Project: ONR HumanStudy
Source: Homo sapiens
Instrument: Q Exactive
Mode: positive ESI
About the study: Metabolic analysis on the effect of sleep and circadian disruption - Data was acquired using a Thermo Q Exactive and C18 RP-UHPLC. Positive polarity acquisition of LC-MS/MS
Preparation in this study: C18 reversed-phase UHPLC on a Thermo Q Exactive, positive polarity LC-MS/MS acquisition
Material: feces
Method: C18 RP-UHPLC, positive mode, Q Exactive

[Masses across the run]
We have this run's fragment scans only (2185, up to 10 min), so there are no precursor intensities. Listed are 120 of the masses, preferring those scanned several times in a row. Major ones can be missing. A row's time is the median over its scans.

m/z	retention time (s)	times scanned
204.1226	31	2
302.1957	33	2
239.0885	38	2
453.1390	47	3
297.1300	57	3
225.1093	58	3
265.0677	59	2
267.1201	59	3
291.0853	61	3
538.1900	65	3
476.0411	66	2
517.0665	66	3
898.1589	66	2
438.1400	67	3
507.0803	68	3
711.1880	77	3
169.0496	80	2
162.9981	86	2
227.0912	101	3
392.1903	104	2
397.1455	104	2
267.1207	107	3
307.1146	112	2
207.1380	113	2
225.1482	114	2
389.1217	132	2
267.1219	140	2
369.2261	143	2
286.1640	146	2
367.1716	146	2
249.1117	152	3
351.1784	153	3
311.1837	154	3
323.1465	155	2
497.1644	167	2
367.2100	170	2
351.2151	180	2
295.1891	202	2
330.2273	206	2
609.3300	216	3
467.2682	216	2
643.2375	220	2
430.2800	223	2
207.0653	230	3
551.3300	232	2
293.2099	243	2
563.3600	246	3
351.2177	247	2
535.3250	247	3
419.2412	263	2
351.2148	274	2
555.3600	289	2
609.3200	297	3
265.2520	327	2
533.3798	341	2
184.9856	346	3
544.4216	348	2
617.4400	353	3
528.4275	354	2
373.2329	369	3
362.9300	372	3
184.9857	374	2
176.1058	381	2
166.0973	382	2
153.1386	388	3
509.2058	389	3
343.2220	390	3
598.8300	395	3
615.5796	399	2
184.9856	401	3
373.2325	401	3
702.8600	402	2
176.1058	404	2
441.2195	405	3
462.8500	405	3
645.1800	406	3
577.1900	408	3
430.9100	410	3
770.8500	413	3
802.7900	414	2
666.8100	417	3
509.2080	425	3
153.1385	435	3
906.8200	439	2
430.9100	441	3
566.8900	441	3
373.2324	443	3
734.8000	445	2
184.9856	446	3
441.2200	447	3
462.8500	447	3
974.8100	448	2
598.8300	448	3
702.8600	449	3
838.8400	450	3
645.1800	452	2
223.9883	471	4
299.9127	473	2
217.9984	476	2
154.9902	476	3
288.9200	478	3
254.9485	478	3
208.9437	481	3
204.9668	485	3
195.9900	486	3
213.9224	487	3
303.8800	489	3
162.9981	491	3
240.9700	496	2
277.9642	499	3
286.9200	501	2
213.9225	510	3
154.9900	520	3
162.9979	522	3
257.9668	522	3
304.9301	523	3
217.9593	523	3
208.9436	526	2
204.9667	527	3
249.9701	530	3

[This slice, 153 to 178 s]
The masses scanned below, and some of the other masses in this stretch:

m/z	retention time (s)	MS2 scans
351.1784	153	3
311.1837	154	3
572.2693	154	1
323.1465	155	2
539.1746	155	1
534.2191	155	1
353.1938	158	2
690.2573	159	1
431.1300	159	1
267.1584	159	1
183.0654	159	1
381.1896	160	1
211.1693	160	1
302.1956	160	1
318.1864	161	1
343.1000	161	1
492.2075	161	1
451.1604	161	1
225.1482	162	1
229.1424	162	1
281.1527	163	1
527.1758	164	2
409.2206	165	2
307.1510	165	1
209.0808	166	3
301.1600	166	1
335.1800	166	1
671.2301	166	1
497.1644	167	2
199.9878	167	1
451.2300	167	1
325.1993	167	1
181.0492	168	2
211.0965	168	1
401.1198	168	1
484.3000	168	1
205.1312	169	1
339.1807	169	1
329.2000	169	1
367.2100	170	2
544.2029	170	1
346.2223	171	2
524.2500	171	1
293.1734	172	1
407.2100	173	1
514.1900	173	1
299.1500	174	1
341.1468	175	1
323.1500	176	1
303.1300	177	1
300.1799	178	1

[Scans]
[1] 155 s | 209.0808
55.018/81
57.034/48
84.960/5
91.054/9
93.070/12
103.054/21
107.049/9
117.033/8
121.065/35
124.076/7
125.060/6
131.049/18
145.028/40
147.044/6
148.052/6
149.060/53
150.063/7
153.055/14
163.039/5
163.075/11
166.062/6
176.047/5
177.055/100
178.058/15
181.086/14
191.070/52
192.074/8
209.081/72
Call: C11H12O4, [M+H]+: Sinapaldehyde or an isomer (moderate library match). c1c(C=CC=O)cc(OC)c(O)c1OC. (Benzenoids / Phenols)

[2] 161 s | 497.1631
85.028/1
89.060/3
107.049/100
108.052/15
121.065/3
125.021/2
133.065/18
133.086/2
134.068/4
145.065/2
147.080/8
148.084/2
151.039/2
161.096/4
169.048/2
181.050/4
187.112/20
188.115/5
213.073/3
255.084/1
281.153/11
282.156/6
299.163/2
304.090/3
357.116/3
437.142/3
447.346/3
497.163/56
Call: Ion C21H30NaO12+, likely [M+Na]+ of C21H30O12; structure open. This scan alone may not settle the call.

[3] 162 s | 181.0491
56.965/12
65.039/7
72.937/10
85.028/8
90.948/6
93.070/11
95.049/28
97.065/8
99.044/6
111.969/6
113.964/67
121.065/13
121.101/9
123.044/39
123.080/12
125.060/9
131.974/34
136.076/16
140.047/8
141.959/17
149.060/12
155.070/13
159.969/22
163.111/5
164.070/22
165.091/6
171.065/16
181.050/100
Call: Ion formula C9H9O4+; adduct and structure open. This scan alone may not settle the call. Much of the strong signal is not assigned to this ion.

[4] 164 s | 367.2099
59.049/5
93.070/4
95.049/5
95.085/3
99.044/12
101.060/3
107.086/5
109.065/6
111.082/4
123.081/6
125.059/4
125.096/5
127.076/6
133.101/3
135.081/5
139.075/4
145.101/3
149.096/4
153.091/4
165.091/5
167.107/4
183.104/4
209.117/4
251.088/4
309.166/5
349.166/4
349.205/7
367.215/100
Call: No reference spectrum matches. No formula scored well. By mass alone: 111.082 C7H11O+, 107.086 C8H11+, 95.085 C7H11+, 93.070 C7H9+, 59.049 C3H7O+.

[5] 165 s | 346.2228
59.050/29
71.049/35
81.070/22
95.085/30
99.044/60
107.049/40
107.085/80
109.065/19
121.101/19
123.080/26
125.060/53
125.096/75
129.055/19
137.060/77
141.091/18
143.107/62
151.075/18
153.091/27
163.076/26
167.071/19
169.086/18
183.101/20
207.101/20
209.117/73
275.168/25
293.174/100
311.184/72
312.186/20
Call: Ion C17H32NO6+, likely [M+NH4]+ of C17H28O6; structure open.

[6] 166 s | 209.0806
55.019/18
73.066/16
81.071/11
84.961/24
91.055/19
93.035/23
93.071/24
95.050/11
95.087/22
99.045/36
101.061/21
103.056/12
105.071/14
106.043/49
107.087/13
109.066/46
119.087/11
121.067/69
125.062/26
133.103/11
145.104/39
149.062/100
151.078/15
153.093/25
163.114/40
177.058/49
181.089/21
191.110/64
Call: Ion formula C11H13O4+; adduct and structure open. This scan alone may not settle the call. Much of the strong signal is not assigned to this ion.

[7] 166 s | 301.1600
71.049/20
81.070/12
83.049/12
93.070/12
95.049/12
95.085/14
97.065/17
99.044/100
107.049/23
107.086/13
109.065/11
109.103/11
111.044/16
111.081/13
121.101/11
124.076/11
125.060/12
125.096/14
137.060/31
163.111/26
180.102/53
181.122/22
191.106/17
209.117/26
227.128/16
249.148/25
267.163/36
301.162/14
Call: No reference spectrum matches. No formula scored well. By mass alone: 121.101 C9H13+, 107.086 C8H11+, 95.085 C7H11+, 93.070 C7H9+, 81.070 C6H9+.

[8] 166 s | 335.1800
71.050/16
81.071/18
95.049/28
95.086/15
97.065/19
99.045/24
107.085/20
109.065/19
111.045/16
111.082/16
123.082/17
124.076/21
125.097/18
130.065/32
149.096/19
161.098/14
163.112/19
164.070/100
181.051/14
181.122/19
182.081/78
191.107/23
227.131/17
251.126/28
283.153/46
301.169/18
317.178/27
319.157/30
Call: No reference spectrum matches. No formula scored well. By mass alone: 130.065 C9H8N+, 111.082 C7H11O+, 107.085 C8H11+, 99.045 C5H7O2+, 81.071 C6H9+. Possible markers: 130.065 (indole methylene).

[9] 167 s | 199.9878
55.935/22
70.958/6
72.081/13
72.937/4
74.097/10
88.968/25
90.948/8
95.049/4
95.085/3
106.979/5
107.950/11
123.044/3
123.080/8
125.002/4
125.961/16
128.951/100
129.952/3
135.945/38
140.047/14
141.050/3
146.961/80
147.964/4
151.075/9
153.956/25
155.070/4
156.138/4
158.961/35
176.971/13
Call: Reads as inorganic or metal-containing ion.

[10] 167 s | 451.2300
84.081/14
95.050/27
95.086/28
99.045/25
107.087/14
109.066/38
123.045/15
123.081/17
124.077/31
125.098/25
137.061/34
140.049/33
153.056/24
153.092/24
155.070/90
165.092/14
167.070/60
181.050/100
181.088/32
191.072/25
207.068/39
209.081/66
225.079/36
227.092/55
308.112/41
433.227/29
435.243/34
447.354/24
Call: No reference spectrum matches. No formula scored well. By mass alone: 109.066 C7H9O+, 107.087 C8H11+, 95.086 C7H11+, 95.050 C6H7O+, 84.081 C5H10N+.

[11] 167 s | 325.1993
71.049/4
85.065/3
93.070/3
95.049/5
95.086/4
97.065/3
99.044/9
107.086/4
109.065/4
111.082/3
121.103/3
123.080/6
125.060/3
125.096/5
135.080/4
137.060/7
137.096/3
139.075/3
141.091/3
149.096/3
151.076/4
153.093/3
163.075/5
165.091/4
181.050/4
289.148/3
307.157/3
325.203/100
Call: Ion C18H29O5+, likely [M+H]+ of C18H28O5; structure open.

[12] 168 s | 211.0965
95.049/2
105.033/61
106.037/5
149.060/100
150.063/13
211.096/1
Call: [M+H]+ of C11H14O4, probably 2-(2-Hydroxyethoxy)ethyl benzoate, O=C(OCCOCCO)c1ccccc1. Likely class: Benzene and substituted derivatives.
Chance of each structure for C11H14O4 [M+H]+:
- 2-(2-Hydroxyethoxy)ethyl benzoate, O=C(OCCOCCO)c1ccccc1, p=76%
- something else, p=24%

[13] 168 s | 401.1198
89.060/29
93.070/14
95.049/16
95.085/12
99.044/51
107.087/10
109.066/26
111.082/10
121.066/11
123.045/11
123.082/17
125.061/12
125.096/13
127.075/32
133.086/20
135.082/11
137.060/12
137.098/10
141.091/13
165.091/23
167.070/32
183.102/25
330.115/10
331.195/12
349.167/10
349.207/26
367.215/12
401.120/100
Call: Ion formula probably C19H22NaO8+. Another ion of the same compound would help confirm this.

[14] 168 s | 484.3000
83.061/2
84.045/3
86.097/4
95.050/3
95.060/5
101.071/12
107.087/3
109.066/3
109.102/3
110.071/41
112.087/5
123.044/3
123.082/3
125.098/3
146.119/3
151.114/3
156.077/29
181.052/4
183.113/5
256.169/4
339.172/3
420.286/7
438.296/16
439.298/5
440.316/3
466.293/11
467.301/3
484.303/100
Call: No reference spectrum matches. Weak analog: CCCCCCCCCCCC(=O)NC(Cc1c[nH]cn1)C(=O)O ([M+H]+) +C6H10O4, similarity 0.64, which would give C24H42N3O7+. Tentative formulas, best first: C24H42N3O7+, score 0.65. Top candidate: [M+H]+ of C24H41N3O7. Precursor loses H2O to 466.293, CH2O2 to 438.296, CH2O2 + H2O to 420.286. By mass alone: 101.071 C4H9N2O+, 95.060 C5H7N2+, 95.050 C6H7O+, 86.097 C5H12N+, 84.045 C4H6NO+.

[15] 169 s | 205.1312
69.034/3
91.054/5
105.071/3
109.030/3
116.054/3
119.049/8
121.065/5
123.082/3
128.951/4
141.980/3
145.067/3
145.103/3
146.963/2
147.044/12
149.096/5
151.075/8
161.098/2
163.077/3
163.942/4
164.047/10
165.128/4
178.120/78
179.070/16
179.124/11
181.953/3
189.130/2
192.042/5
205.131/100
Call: Ion formula probably C10H18N2NaO+.

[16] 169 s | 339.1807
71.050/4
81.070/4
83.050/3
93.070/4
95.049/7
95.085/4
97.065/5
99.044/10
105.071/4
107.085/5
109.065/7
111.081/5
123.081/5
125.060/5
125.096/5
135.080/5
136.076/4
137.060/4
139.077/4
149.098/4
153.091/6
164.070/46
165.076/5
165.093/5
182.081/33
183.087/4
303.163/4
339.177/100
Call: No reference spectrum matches. Tentative formulas, best first: C19H23N4O2+, score 0.34. By mass alone: 107.085 C8H11+, 105.071 C8H9+, 95.085 C7H11+, 93.070 C7H9+, 81.070 C6H9+.

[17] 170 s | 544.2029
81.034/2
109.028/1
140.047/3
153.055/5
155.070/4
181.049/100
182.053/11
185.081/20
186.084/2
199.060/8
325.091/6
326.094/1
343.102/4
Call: Tentatively COc1cc(C(=O)OCC2OC(Oc3cc(OC)c(OC)c(OC)c3)C(O)C(O)C2O)cc(OC)c1O or a related isomer (C24H30O13, [M+NH4]+). Likely class: Tannins.
Chance of each structure for C24H30O13 [M+NH4]+:
- COc1cc(C(=O)OCC2OC(Oc3cc(OC)c(OC)c(OC)c3)C(O)C(O)C2O)cc(OC)c1O, p=38%
- something else, p=62%

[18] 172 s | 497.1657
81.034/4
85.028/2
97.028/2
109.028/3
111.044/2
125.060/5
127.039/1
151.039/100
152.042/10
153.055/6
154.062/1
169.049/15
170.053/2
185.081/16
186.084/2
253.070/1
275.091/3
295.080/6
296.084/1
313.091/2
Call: Tentatively COc1cc(C(=O)OCC2OC(Oc3cc(OC)c(OC)c(OC)c3)C(O)C(O)C2O)ccc1O or a related isomer (C23H28O12, [M+H]+). Likely class: Tannins.
Chance of each structure for C23H28O12 [M+H]+:
- COc1cc(C(=O)OCC2OC(Oc3cc(OC)c(OC)c(OC)c3)C(O)C(O)C2O)ccc1O, p=42%
- something else, p=58%

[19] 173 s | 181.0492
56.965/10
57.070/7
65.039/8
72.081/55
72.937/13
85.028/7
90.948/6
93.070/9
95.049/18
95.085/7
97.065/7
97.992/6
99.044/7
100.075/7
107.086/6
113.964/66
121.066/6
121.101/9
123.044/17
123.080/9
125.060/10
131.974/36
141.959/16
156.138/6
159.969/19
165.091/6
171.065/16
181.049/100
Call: Ion formula C9H9O4+; adduct and structure open. Much of the strong signal is not assigned to this ion.

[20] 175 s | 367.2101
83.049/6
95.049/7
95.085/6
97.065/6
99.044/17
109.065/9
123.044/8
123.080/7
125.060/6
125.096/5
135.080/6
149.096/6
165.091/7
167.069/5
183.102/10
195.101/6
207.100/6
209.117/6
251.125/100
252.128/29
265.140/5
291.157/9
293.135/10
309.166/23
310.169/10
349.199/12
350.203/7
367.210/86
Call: Reads as magnesium adduct ion (MgC16H36O5Cl+).

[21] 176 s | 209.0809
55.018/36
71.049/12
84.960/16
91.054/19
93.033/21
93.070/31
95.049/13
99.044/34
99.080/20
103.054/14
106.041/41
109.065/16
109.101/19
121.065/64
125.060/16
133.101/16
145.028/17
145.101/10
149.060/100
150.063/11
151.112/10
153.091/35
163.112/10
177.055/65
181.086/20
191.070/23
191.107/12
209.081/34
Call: Ion formula C11H13O4+; adduct and structure open.

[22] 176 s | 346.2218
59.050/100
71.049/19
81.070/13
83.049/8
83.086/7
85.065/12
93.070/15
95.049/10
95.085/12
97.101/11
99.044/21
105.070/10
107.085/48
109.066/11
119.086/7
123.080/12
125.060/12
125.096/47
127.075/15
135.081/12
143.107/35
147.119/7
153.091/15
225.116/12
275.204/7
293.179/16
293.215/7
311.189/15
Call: Ion C17H32NO6+, likely [M+NH4]+ of C17H28O6; structure open.

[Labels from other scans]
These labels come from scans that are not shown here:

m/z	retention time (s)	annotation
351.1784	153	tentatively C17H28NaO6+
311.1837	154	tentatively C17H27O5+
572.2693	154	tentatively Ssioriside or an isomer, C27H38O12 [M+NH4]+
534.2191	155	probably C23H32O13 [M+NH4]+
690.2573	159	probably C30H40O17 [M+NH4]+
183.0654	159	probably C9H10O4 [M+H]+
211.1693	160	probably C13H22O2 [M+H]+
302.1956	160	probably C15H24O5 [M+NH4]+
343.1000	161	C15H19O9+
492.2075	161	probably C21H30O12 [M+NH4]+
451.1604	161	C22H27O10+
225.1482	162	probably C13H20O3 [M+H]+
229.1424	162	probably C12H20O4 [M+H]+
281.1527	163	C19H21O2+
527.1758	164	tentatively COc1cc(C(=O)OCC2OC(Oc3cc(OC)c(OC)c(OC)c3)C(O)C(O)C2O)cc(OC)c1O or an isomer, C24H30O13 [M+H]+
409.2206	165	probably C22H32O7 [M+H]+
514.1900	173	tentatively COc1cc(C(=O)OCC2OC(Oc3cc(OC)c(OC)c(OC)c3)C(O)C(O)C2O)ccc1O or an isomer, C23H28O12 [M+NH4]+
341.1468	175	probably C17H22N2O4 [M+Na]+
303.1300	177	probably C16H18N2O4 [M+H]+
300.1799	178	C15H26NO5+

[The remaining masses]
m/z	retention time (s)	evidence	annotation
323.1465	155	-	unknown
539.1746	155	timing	probably [M+Na]+ of the molecule that gives 534.2191 (C23H32O13)
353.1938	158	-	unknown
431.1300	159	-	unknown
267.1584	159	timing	probably [M+H-H2O]+ of the molecule that gives 302.1956 (C15H24O5)
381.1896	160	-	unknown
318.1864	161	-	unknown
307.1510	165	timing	probably [M+Na]+ of the molecule that gives 302.1956 (C15H24O5)
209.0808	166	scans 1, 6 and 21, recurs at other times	tentatively Sinapaldehyde or an isomer, C11H12O4 [M+H]+ (perhaps background, or a peak's tail)
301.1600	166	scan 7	unknown
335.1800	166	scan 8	unknown
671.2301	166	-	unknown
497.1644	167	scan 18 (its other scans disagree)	tentatively COc1cc(C(=O)OCC2OC(Oc3cc(OC)c(OC)c(OC)c3)C(O)C(O)C2O)ccc1O or an isomer, C23H28O12 [M+H]+
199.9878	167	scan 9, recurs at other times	probably an inorganic or metal-containing ion (perhaps background, or a peak's tail)
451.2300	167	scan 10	unknown
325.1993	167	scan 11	probably C18H28O5 [M+H]+
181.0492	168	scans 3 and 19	probably C9H9O4+ (the spectrum may be mixed)
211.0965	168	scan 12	likely 2-(2-Hydroxyethoxy)ethyl benzoate, C11H14O4 [M+H]+, usually a lab contaminant
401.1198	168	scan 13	tentatively C19H22NaO8+
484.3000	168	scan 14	unknown
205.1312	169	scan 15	tentatively C10H18N2NaO+
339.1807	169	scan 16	unknown
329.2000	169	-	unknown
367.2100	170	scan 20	probably a magnesium adduct ion
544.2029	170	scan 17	tentatively COc1cc(C(=O)OCC2OC(Oc3cc(OC)c(OC)c(OC)c3)C(O)C(O)C2O)cc(OC)c1O or an isomer, C24H30O13 [M+NH4]+
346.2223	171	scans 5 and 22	probably C17H28O6 [M+NH4]+
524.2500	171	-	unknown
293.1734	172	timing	probably [M+H-2H2O]+ of the molecule that gives 346.2223 (C17H28O6)
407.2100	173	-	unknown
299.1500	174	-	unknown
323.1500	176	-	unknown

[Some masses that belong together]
- At 155 s, 2 masses probably come from one molecule, C23H32O13: 534.2191 [M+NH4]+ and 539.1746 [M+Na]+.
- At 160 s, 3 masses probably come from one molecule, C15H24O5: 302.1956 [M+NH4]+, 307.1510 [M+Na]+ and 267.1584 [M+H-H2O]+.
- At 171 s, 2 masses probably come from one molecule, C17H28O6: 346.2223 [M+NH4]+ and 293.1734 [M+H-2H2O]+.